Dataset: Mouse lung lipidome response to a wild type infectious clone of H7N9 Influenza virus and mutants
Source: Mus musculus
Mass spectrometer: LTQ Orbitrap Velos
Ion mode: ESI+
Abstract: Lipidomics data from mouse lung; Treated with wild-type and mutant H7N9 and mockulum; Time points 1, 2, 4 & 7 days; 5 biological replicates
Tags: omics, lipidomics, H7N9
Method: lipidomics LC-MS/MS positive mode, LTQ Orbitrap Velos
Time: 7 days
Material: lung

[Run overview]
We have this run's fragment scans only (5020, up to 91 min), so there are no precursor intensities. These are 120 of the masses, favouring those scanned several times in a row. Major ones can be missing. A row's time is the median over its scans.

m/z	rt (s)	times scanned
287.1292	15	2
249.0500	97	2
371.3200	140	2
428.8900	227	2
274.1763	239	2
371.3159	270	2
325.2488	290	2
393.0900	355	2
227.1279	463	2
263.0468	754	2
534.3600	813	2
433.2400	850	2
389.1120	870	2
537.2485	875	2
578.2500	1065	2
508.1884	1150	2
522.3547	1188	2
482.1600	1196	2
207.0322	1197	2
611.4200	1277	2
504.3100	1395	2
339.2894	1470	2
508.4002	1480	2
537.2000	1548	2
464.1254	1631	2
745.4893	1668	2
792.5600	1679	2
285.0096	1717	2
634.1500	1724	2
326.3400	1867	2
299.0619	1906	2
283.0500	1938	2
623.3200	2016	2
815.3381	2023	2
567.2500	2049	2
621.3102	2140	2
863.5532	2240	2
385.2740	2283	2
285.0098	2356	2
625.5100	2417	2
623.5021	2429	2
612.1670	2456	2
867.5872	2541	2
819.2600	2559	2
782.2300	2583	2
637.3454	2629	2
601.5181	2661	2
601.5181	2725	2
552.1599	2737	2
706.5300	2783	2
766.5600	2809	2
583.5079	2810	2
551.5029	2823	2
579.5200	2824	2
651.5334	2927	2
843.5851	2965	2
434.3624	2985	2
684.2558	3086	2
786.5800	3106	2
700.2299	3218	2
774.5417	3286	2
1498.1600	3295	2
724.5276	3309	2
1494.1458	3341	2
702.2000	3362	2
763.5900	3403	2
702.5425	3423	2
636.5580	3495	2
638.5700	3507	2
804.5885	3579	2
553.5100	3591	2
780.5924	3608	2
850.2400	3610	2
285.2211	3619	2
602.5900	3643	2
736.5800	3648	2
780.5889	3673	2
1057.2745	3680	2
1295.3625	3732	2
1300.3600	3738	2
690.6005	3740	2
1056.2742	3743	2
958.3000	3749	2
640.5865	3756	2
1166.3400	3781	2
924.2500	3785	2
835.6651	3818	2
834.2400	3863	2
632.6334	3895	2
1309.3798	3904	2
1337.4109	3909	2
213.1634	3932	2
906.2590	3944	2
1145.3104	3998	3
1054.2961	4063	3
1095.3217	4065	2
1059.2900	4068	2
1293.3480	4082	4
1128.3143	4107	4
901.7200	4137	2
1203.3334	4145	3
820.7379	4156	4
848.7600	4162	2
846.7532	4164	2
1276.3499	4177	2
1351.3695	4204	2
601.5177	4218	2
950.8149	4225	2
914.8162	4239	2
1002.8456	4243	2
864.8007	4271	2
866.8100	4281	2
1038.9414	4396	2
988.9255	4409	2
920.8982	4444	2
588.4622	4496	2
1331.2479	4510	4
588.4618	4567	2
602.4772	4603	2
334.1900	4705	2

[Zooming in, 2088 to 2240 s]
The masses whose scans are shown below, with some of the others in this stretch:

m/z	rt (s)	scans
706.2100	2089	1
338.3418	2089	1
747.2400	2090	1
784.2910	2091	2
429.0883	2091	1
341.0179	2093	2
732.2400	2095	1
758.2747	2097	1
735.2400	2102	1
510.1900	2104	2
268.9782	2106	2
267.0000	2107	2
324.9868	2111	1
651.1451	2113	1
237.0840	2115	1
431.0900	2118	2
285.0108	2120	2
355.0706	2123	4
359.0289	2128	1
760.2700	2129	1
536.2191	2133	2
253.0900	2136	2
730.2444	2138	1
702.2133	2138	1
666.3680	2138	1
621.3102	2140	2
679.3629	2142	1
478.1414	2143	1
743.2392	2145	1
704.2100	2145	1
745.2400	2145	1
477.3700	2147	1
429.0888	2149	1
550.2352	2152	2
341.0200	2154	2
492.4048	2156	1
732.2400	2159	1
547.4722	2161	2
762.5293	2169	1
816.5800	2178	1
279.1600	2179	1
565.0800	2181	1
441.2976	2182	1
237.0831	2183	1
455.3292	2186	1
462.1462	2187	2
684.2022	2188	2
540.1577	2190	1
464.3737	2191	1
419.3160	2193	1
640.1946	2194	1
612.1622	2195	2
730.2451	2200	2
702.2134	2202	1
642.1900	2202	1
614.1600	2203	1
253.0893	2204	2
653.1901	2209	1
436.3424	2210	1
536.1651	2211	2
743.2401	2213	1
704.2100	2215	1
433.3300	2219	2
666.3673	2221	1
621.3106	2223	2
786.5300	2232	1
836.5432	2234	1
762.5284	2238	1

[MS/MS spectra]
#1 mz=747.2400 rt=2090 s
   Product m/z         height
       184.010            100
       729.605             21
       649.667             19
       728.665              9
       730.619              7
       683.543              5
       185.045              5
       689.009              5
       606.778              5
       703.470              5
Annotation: Candidate ion formulas, none certain: C26H43N4O21+ 0.09. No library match.

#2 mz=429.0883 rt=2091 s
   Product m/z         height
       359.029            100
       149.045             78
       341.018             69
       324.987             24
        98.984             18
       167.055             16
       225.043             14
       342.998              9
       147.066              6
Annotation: Likely siloxane background ion. (p = 0.95)

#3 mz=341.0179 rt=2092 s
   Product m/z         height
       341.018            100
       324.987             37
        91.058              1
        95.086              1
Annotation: Candidate ion formulas, none certain: C14H14ClN2O2S2+ 0.33. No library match.

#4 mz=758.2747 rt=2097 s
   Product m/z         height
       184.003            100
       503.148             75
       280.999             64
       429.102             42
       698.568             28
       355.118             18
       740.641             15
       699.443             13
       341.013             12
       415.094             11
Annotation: Likely siloxane background ion. This scan alone may not settle the call. (p = 0.93)

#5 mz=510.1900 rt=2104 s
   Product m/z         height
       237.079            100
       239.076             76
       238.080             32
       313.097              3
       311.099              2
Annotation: Candidate ion formulas, none certain: C23H32N3O8S+ 0.21. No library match.

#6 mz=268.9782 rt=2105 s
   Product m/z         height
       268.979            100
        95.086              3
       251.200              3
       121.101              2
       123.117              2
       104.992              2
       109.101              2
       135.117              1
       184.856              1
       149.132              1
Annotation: No confident formula. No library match.

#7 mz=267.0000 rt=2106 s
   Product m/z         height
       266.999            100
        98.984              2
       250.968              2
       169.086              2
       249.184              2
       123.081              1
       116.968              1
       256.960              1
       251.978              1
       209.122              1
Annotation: Likely inorganic or metal-containing ion. This scan alone may not settle the call. (p = 0.78)

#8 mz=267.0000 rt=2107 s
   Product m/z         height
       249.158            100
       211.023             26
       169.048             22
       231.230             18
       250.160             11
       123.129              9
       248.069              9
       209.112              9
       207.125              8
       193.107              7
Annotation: Likely inorganic or metal-containing ion. This scan alone may not settle the call. (p = 0.78)

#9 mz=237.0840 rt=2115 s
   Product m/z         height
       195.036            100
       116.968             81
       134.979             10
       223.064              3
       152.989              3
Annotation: Likely inorganic or metal-containing ion. (p = 0.93)

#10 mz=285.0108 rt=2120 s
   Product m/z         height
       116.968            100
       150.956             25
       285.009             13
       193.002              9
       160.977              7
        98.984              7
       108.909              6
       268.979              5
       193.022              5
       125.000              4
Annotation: Likely inorganic or metal-containing ion. (p = 0.80)

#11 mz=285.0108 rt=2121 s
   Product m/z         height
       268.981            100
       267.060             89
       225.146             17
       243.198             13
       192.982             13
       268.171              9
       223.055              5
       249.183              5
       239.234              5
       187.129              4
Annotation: Likely inorganic or metal-containing ion. This scan alone may not settle the call. (p = 0.78)

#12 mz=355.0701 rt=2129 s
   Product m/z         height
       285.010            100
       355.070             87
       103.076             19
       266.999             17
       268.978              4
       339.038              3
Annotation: Likely siloxane background ion. (p = 0.95)

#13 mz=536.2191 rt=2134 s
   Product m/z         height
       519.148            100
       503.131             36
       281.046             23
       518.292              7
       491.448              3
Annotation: Likely siloxane background ion. This scan alone may not settle the call. (p = 0.93)

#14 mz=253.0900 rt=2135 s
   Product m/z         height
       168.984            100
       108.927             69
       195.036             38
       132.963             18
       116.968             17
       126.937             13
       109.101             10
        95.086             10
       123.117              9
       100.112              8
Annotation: Small ions: 123.117 C9H15+, 109.101 C8H13+, 95.086 C7H11+. No confident formula. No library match.

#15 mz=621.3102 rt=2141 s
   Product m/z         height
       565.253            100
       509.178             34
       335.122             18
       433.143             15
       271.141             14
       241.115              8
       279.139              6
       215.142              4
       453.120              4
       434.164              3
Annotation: Ion formula C33H51O7P2+; adduct and structure open. This scan alone may not settle the call.

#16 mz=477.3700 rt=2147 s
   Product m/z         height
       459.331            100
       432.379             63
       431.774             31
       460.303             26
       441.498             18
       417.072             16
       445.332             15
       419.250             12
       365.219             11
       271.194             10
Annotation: Ion formula probably C28H49N2O4+. This scan alone may not settle the call. Some main peaks are unassigned, so the spectrum may be mixed.

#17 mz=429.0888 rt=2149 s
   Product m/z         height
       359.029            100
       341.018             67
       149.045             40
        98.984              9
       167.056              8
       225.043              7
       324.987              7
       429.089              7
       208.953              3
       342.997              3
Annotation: Likely siloxane background ion. (p = 0.95)

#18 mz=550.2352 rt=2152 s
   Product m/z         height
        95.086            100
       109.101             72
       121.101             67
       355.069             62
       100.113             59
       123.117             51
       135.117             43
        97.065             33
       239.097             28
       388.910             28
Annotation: Likely siloxane background ion. This scan alone may not settle the call. (p = 0.93)

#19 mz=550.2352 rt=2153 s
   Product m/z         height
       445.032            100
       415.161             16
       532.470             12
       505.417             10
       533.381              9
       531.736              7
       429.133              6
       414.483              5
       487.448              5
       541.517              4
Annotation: Likely siloxane background ion. This scan alone may not settle the call. (p = 0.93)

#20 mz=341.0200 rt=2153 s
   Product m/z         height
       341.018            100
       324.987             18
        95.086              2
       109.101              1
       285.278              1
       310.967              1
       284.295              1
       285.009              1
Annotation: Small ions: 109.101 C8H13+, 95.086 C7H11+. No confident formula. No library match.

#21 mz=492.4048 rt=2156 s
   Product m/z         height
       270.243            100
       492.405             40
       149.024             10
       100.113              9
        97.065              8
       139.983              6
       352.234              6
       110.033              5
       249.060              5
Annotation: Ion formula probably C30H54NO4+. This scan alone may not settle the call. (p = 0.72).
Fragment ions:
  492.405 = precursor
  270.243 = C16H32NO2+
  149.024 = C8H5O3+
  97.065 = C6H9O+

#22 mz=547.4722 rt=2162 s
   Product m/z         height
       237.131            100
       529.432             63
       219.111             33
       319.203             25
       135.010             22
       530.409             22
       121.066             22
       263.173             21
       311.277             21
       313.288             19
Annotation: Ion formula C35H63O4+; adduct and structure open. This scan alone may not settle the call.

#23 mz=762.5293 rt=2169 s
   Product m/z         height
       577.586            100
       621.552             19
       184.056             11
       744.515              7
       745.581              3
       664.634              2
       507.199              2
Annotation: Ion formula probably C40H77NO10P+. This scan alone may not settle the call. Some main peaks are unassigned, so the spectrum may be mixed.

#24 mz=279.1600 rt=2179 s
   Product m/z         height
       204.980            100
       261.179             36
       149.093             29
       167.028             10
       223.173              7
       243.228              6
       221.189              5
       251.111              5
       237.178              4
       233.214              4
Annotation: Ion formula probably C16H23O4+. This scan alone may not settle the call. Some main peaks are unassigned, so the spectrum may be mixed.

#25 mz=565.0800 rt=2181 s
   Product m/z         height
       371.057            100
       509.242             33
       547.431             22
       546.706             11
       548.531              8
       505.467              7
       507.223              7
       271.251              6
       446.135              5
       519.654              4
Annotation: [M+H]+ of C16H26N2O16P2; a weak lead is dTDP-D-glucose, Cc1cn(C2CC(O)C(COP(=O)(O)OP(=O)(O)OC3OC(CO)C(O)C(O)C3O)O2)c(=O)[nH]c1=O or something close to it. This scan alone may not settle the call. (p = 0.66).
Ranked candidates for C16H26N2O16P2 [M+H]+:
  dTDP-D-glucose, Cc1cn(C2CC(O)C(COP(=O)(O)OP(=O)(O)OC3OC(CO)C(O)C(O)C3O)O2)c(=O)[nH]c1=O (0.37)
  something else (0.63)

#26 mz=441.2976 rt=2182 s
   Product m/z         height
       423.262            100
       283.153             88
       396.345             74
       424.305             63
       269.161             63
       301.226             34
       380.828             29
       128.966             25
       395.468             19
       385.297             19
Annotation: Ion formula probably C26H42NaO4+. Another ion of the same compound would help confirm this.

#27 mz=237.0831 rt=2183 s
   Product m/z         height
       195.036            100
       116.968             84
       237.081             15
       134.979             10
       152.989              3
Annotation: Likely inorganic or metal-containing ion. (p = 0.93)

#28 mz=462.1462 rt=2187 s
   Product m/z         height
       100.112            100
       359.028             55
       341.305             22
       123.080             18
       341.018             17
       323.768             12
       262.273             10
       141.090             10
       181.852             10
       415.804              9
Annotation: Likely siloxane background ion. (p = 0.95)

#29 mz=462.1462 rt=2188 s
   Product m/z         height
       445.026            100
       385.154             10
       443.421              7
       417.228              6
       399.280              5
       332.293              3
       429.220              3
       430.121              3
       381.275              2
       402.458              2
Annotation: Likely siloxane background ion. This scan alone may not settle the call. (p = 0.93)

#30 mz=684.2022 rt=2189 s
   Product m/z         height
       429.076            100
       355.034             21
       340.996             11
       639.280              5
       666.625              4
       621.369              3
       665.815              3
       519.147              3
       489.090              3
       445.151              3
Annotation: Likely siloxane background ion. This scan alone may not settle the call. (p = 0.93)

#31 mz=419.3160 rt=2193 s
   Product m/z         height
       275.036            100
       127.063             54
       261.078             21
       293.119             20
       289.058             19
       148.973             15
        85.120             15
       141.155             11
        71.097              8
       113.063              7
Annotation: Ion formula probably C26H43O4+. This scan alone may not settle the call. Some main peaks are unassigned, so the spectrum may be mixed.

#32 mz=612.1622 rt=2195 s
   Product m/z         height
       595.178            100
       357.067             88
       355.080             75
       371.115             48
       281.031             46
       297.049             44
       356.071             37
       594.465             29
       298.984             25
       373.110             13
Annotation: Likely siloxane background ion. This scan alone may not settle the call. (p = 0.93)

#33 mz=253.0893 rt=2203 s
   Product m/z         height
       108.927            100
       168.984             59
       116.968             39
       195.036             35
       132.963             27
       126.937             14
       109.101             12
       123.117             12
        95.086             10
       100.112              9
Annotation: Small ions: 123.117 C9H15+, 109.101 C8H13+, 95.086 C7H11+. No confident formula. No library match.

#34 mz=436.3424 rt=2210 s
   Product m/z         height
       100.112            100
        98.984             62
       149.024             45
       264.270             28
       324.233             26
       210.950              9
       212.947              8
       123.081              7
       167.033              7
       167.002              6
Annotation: Small ions: 123.081 C8H11O+, 100.112 C6H14N+. No confident formula. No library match.

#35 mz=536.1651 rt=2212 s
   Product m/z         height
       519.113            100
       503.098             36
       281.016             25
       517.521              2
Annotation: Likely siloxane background ion. This scan alone may not settle the call. (p = 0.93)

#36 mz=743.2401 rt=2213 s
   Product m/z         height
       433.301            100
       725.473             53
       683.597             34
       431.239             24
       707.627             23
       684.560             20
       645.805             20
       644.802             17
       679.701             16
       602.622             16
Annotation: Ion formula probably C33H43O19+. This scan alone may not settle the call. Some main peaks are unassigned, so the spectrum may be mixed.

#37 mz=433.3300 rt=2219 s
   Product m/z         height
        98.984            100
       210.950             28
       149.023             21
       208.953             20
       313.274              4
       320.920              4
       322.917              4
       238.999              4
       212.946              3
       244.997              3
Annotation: Ion formula probably C27H45O4+. Some main peaks are unassigned, so the spectrum may be mixed.

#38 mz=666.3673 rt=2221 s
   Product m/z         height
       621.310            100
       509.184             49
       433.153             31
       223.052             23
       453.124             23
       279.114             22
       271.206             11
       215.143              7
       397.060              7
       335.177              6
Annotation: Precursor loses C2H7N to 621.310. No confident formula. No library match.

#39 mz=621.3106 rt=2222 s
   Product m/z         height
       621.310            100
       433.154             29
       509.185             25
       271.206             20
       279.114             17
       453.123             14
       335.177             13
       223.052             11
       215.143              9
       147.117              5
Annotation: C33H51O7P2+; most likely C33H50O7P2 as [M+H]+. No structure assigned. (p = 0.96). Class: Benzene and substituted derivatives.
Fragment ions:
  621.310 = precursor
  509.185 = C25H35O7P2+
  453.123 = C21H27O7P2+
  433.154 = C19H31O7P2+
  335.177 = C19H28O3P+
  279.114 = C15H20O3P+
  271.206 = C19H27O+
  223.052 = C11H12O3P+
  215.143 = C15H19O+
  147.117 = C11H15+

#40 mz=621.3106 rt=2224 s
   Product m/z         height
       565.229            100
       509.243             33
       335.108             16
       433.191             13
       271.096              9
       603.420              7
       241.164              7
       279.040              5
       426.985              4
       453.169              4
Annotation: Ion formula C33H51O7P2+; adduct and structure open. This scan alone may not settle the call.

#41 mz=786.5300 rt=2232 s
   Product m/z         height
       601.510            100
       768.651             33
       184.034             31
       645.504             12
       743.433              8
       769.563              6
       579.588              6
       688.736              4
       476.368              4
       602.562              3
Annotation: Ion formula probably C42H77NO10P+. This scan alone may not settle the call. (p = 0.71).
Fragment ions:
  645.504 = C40H70O4P+

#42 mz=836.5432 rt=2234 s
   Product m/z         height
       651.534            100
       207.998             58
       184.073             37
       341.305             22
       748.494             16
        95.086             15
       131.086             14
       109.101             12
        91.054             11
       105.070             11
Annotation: Tentatively the lipid PS 40:6 (C46H78NO10P, [M+H]+). (p = 0.69).
Fragment ions:
  748.494 = C42H71NO8P+
  341.305 = C21H41O3+
  184.073 = C5H15NO4P+
  131.086 = C10H11+
  109.101 = C8H13+
  105.070 = C8H9+
  95.086 = C7H11+
  91.054 = C7H7+

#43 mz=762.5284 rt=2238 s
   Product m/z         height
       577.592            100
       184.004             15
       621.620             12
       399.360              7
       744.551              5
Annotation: Ion formula C40H77NO10P+; adduct and structure open. (p = 0.92). Class: Glycerophospholipids. This scan alone may not settle the call.
Fragment ions:
  577.592 = C39H77O2+

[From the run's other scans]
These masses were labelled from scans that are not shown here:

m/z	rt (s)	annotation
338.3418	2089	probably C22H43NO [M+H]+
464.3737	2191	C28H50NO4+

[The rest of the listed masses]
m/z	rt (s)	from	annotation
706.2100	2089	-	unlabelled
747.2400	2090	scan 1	unlabelled
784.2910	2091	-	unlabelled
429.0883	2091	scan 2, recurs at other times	probably a siloxane background ion (perhaps background, or a peak's tail)
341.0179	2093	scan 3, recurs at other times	unlabelled (perhaps background, or a peak's tail)
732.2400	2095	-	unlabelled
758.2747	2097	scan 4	probably a siloxane background ion
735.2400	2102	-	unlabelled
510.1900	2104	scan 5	unlabelled
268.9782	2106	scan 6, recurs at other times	unlabelled (perhaps background, or a peak's tail)
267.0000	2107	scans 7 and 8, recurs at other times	probably an inorganic or metal-containing ion (perhaps background, or a peak's tail)
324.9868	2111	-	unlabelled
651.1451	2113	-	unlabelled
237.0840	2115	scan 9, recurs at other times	probably an inorganic or metal-containing ion (perhaps background, or a peak's tail)
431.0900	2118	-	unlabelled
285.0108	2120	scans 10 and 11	probably an inorganic or metal-containing ion
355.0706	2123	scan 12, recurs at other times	probably a siloxane background ion (perhaps background, or a peak's tail)
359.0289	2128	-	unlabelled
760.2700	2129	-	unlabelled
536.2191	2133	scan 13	probably a siloxane background ion
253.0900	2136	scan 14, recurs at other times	unlabelled (perhaps background, or a peak's tail)
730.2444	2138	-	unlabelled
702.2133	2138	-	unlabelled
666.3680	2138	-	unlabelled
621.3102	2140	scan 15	probably C33H51O7P2+
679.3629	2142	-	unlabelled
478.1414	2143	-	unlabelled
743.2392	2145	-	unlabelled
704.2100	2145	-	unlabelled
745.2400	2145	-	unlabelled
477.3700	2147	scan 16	tentatively C28H49N2O4+ (the spectrum may be mixed)
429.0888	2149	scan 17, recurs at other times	probably a siloxane background ion (perhaps background, or a peak's tail)
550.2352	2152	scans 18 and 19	probably a siloxane background ion
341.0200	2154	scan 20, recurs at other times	unlabelled (perhaps background, or a peak's tail)
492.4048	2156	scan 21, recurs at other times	tentatively C30H54NO4+ (perhaps background, or a peak's tail)
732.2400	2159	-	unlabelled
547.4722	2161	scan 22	probably C35H63O4+
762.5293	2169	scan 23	tentatively C40H77NO10P+ (the spectrum may be mixed)
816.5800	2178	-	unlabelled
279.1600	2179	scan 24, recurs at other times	tentatively C16H23O4+ (the spectrum may be mixed) (perhaps background, or a peak's tail)
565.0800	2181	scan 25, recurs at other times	tentatively dTDP-D-glucose or an isomer, C16H26N2O16P2 [M+H]+ (perhaps background, or a peak's tail)
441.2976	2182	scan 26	tentatively C26H42NaO4+
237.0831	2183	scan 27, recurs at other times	probably an inorganic or metal-containing ion (perhaps background, or a peak's tail)
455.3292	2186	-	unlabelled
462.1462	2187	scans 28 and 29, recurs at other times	probably a siloxane background ion (perhaps background, or a peak's tail)
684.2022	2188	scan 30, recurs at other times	probably a siloxane background ion (perhaps background, or a peak's tail)
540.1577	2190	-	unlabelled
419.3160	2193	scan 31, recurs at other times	tentatively C26H43O4+ (the spectrum may be mixed) (perhaps background, or a peak's tail)
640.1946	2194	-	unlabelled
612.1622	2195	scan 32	probably a siloxane background ion
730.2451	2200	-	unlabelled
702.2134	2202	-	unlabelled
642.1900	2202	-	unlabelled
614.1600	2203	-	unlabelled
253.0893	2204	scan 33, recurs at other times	unlabelled (perhaps background, or a peak's tail)
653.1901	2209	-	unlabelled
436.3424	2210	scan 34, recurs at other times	unlabelled (perhaps background, or a peak's tail)
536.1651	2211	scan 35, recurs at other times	probably a siloxane background ion (perhaps background, or a peak's tail)
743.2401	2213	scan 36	tentatively C33H43O19+ (the spectrum may be mixed)
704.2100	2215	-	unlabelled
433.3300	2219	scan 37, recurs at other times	tentatively C27H45O4+ (the spectrum may be mixed) (perhaps background, or a peak's tail)
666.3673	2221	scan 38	unlabelled
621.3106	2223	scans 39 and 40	probably C33H50O7P2 [M+H]+
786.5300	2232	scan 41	tentatively C42H77NO10P+
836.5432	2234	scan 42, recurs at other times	tentatively PS 40:6, C46H78NO10P [M+H]+ (perhaps background, or a peak's tail)
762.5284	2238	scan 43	probably C40H77NO10P+